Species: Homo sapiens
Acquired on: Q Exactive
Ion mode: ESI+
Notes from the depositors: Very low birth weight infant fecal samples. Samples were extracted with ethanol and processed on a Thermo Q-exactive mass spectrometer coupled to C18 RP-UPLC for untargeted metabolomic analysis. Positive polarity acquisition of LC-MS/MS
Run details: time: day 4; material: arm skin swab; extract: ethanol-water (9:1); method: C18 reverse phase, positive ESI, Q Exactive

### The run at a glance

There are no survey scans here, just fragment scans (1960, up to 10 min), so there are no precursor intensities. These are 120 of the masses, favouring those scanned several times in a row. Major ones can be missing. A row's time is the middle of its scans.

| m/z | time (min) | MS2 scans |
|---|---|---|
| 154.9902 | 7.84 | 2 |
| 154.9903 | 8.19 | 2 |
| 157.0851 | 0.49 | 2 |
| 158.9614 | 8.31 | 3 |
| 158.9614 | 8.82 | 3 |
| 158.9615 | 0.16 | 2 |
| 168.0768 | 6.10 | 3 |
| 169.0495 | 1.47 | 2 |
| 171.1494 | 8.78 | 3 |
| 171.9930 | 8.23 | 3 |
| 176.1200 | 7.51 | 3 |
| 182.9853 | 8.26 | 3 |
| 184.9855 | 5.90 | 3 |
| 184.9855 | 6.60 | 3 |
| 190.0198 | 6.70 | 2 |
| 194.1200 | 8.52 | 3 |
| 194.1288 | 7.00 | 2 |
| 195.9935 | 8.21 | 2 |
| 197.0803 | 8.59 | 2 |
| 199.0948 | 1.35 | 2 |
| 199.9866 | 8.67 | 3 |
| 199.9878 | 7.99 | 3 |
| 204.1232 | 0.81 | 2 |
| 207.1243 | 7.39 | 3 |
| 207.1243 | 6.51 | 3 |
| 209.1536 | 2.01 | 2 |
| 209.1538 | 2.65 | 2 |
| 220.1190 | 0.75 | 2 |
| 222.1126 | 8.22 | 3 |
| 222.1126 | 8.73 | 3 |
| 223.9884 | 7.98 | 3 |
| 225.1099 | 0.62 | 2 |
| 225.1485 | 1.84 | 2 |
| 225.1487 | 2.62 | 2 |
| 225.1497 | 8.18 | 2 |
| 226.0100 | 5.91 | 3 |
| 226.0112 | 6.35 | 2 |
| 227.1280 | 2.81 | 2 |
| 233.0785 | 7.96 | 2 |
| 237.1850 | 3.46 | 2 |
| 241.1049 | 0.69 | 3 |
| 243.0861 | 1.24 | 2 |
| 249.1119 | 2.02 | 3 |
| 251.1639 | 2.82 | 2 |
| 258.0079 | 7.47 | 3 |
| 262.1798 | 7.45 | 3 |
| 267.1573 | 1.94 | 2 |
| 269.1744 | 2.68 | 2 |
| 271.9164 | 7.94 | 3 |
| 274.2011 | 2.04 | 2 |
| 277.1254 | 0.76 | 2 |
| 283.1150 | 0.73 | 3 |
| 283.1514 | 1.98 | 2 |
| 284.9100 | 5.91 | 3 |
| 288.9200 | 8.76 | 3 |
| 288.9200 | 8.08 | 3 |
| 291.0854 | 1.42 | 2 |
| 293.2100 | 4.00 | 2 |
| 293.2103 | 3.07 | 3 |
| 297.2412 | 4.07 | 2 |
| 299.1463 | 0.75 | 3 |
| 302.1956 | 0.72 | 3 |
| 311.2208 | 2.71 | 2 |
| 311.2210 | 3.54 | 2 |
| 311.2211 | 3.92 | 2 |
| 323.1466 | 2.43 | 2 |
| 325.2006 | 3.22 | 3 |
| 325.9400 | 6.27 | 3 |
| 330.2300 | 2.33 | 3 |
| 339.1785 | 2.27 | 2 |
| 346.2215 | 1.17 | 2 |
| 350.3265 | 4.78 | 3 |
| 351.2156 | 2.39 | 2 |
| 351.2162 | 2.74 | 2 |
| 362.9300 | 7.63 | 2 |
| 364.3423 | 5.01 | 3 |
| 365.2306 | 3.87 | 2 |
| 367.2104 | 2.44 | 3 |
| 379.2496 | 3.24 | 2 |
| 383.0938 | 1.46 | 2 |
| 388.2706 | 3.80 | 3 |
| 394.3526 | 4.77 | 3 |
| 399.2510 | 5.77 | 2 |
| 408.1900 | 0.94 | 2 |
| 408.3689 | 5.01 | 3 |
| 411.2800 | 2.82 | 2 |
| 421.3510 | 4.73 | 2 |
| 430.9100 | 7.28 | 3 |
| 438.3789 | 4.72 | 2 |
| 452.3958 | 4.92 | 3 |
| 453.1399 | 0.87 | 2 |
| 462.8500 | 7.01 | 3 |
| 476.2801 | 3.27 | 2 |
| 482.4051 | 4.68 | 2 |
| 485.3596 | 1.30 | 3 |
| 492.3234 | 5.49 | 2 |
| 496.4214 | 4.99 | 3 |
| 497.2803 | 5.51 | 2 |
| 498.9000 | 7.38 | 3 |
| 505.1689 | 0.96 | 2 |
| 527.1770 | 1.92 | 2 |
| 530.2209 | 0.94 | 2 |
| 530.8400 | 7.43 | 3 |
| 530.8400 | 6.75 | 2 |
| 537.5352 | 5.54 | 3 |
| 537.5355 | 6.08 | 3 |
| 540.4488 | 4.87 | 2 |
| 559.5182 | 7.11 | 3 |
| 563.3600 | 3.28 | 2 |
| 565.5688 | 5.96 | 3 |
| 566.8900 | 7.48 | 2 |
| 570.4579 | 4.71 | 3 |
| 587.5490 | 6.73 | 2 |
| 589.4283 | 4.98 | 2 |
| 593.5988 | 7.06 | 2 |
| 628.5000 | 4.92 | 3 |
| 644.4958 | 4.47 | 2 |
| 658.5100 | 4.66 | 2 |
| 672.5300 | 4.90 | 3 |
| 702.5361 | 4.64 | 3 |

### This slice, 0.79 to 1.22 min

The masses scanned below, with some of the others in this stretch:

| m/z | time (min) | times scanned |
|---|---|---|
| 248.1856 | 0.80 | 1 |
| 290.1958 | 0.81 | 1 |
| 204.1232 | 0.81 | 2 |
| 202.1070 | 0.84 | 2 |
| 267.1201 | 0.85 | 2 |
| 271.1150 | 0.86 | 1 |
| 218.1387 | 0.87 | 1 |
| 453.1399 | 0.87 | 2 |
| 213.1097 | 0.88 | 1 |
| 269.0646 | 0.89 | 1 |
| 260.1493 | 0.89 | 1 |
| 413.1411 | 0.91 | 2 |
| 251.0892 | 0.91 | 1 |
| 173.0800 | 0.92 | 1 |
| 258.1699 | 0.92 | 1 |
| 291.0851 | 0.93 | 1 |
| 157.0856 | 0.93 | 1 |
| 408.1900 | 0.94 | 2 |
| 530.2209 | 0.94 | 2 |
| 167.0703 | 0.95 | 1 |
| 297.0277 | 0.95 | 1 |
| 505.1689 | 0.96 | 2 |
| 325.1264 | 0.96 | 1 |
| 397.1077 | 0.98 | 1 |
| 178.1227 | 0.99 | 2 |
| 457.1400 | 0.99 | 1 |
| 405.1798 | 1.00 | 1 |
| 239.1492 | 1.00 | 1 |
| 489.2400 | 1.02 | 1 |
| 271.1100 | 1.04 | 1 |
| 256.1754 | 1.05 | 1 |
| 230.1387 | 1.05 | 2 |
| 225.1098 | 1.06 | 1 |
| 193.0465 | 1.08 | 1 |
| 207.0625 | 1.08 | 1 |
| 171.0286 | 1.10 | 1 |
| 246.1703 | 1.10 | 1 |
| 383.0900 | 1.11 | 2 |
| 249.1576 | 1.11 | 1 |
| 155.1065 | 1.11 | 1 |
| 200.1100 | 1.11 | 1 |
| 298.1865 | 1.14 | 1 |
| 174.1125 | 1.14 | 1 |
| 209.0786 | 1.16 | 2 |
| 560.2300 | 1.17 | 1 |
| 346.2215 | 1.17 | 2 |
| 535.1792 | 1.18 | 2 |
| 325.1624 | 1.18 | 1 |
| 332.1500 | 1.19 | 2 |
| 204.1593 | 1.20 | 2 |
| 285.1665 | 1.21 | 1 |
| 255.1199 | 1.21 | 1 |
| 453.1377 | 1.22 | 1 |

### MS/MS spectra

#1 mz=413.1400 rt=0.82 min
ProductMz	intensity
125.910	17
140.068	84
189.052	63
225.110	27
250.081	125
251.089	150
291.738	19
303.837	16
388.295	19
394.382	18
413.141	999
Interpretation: Ion C17H26NaO10+, likely [M+Na]+ of C17H26O10; structure open. (p = 0.95).
Peak formulas, by exact mass:
- 413.141 C17H26NaO10+ precursor
- 251.089 C11H16NaO5+
- 250.081 C11H15NaO5+•
- 225.110 C10H18NaO4+
- 189.052 C9H10NaO3+
Possible structures for C17H26O10 [M+Na]+ (probability):
- COc1cc(CC(O)CO)cc(OC)c1OC1OC(CO)C(O)C(O)C1O, p=0.48
- none of these, p=0.52

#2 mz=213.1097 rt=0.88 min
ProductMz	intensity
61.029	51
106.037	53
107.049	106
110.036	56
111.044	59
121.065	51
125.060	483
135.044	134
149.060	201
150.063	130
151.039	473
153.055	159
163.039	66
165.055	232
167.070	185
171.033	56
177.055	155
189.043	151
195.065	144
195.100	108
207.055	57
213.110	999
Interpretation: Tentative composition C9H18NaO4+. This spectrum alone may not be enough to confirm it. Some main peaks are unassigned, so the spectrum may be mixed.

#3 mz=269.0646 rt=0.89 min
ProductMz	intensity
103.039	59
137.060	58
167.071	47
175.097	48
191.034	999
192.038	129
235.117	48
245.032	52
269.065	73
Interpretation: Ranked ion formulas (unconfirmed): C12H13O7+ 0.49. Small ions: 103.039 C4H7O3+.

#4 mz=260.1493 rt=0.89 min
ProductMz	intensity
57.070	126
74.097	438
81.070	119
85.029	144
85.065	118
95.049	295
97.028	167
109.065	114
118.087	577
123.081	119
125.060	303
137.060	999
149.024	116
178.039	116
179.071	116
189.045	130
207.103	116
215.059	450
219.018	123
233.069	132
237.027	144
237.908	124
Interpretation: Tentative composition C12H22NO5+. (p = 0.86).
Peak formulas, by exact mass:
- 207.103 C12H15O3+ (2 H2O + NH3 lost)
- 179.071 C10H11O3+
- 137.060 C8H9O2+
- 125.060 C7H9O2+
- 123.081 C8H11O+
- 109.065 C7H9O+
- 97.028 C5H5O2+
- 95.049 C6H7O+
- 85.065 C5H9O+
- 85.029 C4H5O2+
- 81.070 C6H9+
- 57.070 C4H9+

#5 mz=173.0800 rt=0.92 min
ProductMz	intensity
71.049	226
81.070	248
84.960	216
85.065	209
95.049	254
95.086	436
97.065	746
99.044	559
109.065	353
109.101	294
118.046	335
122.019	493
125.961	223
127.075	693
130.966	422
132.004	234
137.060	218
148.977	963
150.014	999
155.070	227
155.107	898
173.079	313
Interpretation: Tentative composition C8H13O4+. A better scan would help confirm this. Some main peaks are unassigned, so the spectrum may be mixed.

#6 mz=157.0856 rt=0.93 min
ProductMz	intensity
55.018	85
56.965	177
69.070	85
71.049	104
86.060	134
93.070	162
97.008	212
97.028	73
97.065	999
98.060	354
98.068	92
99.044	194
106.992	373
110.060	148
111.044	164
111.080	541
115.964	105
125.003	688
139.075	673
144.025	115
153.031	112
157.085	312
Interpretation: The ion is C8H13O3+. A better scan would help confirm this. (p = 0.96).
Peak formulas, by exact mass:
- 157.085 C8H13O3+ precursor
- 139.075 C8H11O2+ (H2O lost)
- 111.080 C7H11O+ (CH2O2 lost)
- 111.044 C6H7O2+ (C2H6O lost)
- 99.044 C5H7O2+ (C3H6O lost)
- 97.065 C6H9O+ (C2H4O2 lost)
- 97.028 C5H5O2+ (C3H8O lost)
- 93.070 C7H9+ (CH2O2 + H2O lost)
- 71.049 C4H7O+ (C4H6O2 lost)
- 69.070 C5H9+ (C3H4O3 lost)
- 55.018 C3H3O+

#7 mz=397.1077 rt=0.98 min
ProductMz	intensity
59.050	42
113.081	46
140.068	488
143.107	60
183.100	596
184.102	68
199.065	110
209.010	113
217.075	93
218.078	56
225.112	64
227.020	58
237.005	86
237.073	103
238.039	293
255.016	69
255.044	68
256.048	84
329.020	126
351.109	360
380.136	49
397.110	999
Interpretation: Small ions: 143.107 C8H15O2+, 59.050 C3H7O+.

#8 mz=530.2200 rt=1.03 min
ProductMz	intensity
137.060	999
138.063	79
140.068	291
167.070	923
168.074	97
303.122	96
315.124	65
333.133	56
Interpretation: Ion C24H36NO12+, likely [M+NH4]+ of C24H32O12; structure open. (p = 0.99).
Peak formulas, by exact mass:
- 333.133 C18H21O6+
- 303.122 C17H19O5+
- 167.070 C9H11O3+
- 137.060 C8H9O2+

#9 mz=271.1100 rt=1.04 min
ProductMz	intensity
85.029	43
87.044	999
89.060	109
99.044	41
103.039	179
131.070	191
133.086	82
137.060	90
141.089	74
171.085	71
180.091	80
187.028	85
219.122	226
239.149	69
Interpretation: Ranked ion formulas (unconfirmed): C13H20O4P+ 0.13. Small ions: 103.039 C4H7O3+, 89.060 C4H9O2+, 87.044 C4H7O2+.

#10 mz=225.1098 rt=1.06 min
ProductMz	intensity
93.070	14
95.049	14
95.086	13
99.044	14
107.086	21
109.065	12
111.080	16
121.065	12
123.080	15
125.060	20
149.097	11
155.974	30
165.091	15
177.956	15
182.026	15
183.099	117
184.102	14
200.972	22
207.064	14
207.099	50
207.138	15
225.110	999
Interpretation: Ion C10H18NaO4+, likely [M+Na]+ of C10H18O4; structure open. A better scan would help confirm this. (p = 0.78).
Peak formulas, by exact mass:
- 225.110 C10H18NaO4+ precursor
- 207.099 C10H16NaO3+ (H2O lost)
- 183.099 C8H16NaO3+ (C2H2O lost)
- 165.091 C10H13O2+
- 149.097 C10H13O+
- 125.060 C7H9O2+
- 123.080 C8H11O+
- 121.065 C8H9O+
- 111.080 C7H11O+
- 109.065 C7H9O+
- 107.086 C8H11+
- 99.044 C5H7O2+
- 95.086 C7H11+
- 95.049 C6H7O+
- 93.070 C7H9+

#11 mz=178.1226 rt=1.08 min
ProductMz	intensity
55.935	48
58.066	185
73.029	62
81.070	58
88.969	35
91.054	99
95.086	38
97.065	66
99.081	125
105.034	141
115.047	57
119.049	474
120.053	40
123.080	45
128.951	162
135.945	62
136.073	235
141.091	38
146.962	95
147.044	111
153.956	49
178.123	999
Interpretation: The ion is C11H16NO+. (p = 1.00).
Peak formulas, by exact mass:
- 178.123 C11H16NO+ precursor
- 123.080 C8H11O+ (C3H5N lost)
- 119.049 C8H7O+ (C3H9N lost)
- 105.034 C7H5O+ (C4H11N lost)
- 99.081 C6H11O+ (C5H5N lost)
- 97.065 C6H9O+ (C5H7N lost)
- 95.086 C7H11+ (C4H5NO lost)
- 91.054 C7H7+ (C4H9NO lost)
- 81.070 C6H9+ (C5H7NO lost)
- 58.066 C3H8N+
Possible structures (probability):
- Deterenol, CC(C)NCC(O)c1ccc(O)cc1 as [M+H-H2O]+, p=0.16
- trimethyl(phenacyl)azanium, C[N+](C)(C)CC(=O)c1ccccc1 as [M]+, p=0.09
- none of these, p=0.75

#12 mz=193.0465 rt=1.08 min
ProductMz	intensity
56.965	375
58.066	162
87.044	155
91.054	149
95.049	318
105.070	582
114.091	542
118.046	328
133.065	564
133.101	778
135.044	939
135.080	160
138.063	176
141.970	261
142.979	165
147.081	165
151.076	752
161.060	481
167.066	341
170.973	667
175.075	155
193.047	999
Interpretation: Tentative composition C8H10NaO4+. Some main peaks are unassigned, so the spectrum may be mixed.

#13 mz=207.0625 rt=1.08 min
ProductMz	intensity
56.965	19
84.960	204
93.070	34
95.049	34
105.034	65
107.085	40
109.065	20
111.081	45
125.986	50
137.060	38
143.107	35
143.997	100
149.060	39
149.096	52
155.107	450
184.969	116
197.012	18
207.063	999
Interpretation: The ion is C9H12NaO4+. Another ion of the same compound would help confirm this.

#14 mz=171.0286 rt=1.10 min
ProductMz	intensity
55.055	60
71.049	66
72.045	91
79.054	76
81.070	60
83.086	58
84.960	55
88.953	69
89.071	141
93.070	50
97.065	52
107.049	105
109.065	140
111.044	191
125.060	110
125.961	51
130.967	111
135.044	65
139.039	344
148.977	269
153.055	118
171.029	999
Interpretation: Tentative composition C7H7O5+. A better scan would help confirm this.

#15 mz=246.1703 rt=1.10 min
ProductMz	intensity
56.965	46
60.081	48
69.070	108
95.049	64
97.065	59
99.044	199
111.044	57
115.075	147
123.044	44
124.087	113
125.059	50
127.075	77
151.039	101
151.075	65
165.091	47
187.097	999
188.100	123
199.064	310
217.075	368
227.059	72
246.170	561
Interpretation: Ion C12H24NO4+, likely [M]+ of C12H24NO4; structure open. (p = 0.77).
Peak formulas, by exact mass:
- 246.170 C12H24NO4+ precursor
- 187.097 C9H15O4+ (C3H9N lost)
- 165.091 C10H13O2+
- 151.075 C9H11O2+
- 127.075 C7H11O2+
- 125.059 C7H9O2+
- 123.044 C7H7O2+
- 115.075 C6H11O2+
- 111.044 C6H7O2+
- 99.044 C5H7O2+
- 97.065 C6H9O+
- 95.049 C6H7O+
- 69.070 C5H9+
- 60.081 C3H10N+
Possible structures for C12H24NO4 [M]+ (probability):
- 2-(6-carboxyhexanoyloxy)ethyl-trimethylazanium, C[N+](C)(C)CCOC(=O)CCCCCC(=O)O (in silico), p=0.12
- none of these, p=0.88

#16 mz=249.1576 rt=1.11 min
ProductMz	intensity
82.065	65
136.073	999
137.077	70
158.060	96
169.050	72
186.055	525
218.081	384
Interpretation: The ion is C12H22N2NaO2+. Another ion of the same compound would help confirm this. (p = 0.96).
Peak formulas, by exact mass:
- 136.073 C6H11NNaO+
- 82.065 C5H8N+

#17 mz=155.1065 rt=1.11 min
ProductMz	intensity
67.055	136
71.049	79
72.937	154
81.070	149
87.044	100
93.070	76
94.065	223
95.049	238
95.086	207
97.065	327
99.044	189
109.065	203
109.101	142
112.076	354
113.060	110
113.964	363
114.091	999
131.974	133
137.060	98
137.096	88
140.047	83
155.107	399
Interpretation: Ion C9H15O2+, likely [M+H]+ of C9H14O2; structure open.

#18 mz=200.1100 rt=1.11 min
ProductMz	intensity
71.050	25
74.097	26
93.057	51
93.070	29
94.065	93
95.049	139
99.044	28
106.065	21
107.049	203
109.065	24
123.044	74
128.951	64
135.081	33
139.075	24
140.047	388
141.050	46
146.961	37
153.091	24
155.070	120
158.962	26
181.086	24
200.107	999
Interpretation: Small ions: 94.065 C6H8N+, 93.070 C7H9+, 74.097 C4H12N+, 71.050 C4H7O+.

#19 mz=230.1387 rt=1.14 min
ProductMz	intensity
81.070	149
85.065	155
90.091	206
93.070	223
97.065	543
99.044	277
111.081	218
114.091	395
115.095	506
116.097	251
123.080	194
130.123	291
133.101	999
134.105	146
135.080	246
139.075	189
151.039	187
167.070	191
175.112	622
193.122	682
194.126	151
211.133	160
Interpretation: The ion is C11H20NO4+. (p = 1.00).
Peak formulas, by exact mass:
- 167.070 C9H11O3+
- 139.075 C8H11O2+ (C3H9NO2 lost)
- 135.080 C9H11O+
- 133.101 C10H13+
- 123.080 C8H11O+
- 111.081 C7H11O+
- 99.044 C5H7O2+
- 97.065 C6H9O+
- 93.070 C7H9+
- 85.065 C5H9O+
- 81.070 C6H9+

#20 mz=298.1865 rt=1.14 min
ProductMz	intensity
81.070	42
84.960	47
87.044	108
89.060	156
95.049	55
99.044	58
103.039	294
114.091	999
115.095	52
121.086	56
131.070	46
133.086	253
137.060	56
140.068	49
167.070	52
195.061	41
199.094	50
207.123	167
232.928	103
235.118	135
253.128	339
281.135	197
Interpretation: Tentative composition C12H28NO7+. A better scan would help confirm this. (p = 0.77).
Peak formulas, by exact mass:
- 253.128 C10H21O7+ (C2H7N lost)
- 235.118 C10H19O6+
- 207.123 C9H19O5+ (C3H9NO2 lost)
- 167.070 C9H11O3+
- 137.060 C8H9O2+
- 133.086 C6H13O3+
- 131.070 C6H11O3+
- 121.086 C5H13O3+
- 103.039 C4H7O3+
- 99.044 C5H7O2+
- 95.049 C6H7O+
- 89.060 C4H9O2+
- 87.044 C4H7O2+
- 81.070 C6H9+

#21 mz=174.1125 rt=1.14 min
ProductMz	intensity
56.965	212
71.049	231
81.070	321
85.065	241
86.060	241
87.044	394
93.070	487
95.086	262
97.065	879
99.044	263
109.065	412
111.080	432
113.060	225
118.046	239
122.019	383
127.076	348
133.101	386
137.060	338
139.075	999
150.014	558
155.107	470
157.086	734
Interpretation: The ion is C8H16NO3+. (p = 1.00).
Peak formulas, by exact mass:
- 157.086 C8H13O3+ (NH3 lost)
- 139.075 C8H11O2+ (H2O + NH3 lost)
- 127.076 C7H11O2+ (CH5NO lost)
- 113.060 C6H9O2+ (C2H7NO lost)
- 111.080 C7H11O+ (CH5NO2 lost)
- 109.065 C7H9O+
- 99.044 C5H7O2+ (C3H9NO lost)
- 97.065 C6H9O+ (C2H7NO2 lost)
- 95.086 C7H11+ (CH5NO3 lost)
- 93.070 C7H9+
- 87.044 C4H7O2+ (C4H9NO lost)
- 85.065 C5H9O+ (C3H7NO2 lost)
- 81.070 C6H9+ (C2H7NO3 lost)
- 71.049 C4H7O+

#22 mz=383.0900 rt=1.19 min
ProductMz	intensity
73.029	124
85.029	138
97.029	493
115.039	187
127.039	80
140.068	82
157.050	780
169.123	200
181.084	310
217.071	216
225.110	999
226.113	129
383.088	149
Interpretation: Small ions: 115.039 C5H7O3+, 85.029 C4H5O2+, 73.029 C3H5O2+.

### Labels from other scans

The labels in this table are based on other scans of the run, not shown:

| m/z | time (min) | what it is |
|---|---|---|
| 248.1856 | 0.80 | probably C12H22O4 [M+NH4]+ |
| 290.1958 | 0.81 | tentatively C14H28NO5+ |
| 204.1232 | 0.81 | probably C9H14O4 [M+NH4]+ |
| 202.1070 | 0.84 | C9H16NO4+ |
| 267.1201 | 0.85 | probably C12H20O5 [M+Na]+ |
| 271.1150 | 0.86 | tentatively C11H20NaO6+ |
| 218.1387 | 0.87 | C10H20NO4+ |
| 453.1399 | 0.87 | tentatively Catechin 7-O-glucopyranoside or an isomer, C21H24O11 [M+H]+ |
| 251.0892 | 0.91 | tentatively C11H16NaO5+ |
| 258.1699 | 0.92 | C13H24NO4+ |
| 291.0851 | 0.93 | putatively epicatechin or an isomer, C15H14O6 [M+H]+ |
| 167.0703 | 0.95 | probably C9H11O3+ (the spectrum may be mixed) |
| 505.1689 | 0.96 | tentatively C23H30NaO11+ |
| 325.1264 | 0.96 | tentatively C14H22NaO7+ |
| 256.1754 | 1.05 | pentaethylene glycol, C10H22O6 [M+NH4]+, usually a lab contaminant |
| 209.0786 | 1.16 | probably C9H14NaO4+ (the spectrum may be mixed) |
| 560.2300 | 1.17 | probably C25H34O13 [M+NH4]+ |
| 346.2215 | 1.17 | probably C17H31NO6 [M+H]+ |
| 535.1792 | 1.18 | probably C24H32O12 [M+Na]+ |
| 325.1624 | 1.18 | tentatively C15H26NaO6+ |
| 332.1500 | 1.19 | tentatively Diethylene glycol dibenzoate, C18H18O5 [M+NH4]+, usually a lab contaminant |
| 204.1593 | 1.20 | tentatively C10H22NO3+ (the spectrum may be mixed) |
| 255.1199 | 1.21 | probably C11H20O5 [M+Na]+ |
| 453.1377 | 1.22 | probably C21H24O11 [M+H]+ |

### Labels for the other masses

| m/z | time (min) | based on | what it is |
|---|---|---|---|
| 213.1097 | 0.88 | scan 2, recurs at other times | tentatively C9H18NaO4+ (the spectrum may be mixed) (perhaps background, or a peak's tail) |
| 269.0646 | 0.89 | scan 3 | no label |
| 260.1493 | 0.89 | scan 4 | tentatively C12H22NO5+ |
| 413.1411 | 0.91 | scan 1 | probably C17H26O10 [M+Na]+ |
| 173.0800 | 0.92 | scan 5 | tentatively C8H13O4+ (the spectrum may be mixed) |
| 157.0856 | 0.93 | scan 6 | probably C8H13O3+ |
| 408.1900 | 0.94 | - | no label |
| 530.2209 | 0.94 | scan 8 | probably C24H32O12 [M+NH4]+ |
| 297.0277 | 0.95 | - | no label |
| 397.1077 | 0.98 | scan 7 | no label |
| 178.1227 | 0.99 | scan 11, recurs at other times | C11H16NO+ (perhaps background, or a peak's tail) |
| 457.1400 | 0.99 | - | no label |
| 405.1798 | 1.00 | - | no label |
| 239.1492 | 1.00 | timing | probably [M+H]+ of the molecule that gives 256.1754 (pentaethylene glycol), usually a lab contaminant |
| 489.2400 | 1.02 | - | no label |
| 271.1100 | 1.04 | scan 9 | no label |
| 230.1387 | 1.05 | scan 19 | C11H20NO4+ |
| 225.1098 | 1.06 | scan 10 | probably C10H18O4 [M+Na]+ |
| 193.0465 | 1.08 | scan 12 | tentatively C8H10NaO4+ (the spectrum may be mixed) |
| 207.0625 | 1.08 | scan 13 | probably C9H12NaO4+ |
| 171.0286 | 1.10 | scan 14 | tentatively C7H7O5+ |
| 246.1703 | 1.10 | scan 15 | probably C12H24NO4 [M]+ |
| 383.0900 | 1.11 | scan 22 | no label |
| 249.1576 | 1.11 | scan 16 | probably C12H22N2NaO2+ |
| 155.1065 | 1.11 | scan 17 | probably C9H14O2 [M+H]+ |
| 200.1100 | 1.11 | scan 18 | no label |
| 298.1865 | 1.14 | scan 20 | tentatively C12H28NO7+ |
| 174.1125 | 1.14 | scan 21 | C8H16NO3+ |
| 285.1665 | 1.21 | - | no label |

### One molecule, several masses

- At 1.05 min, 2 masses probably come from one molecule, pentaethylene glycol (C10H22O6), usually a lab contaminant: 256.1754 [M+NH4]+ and 239.1492 [M+H]+.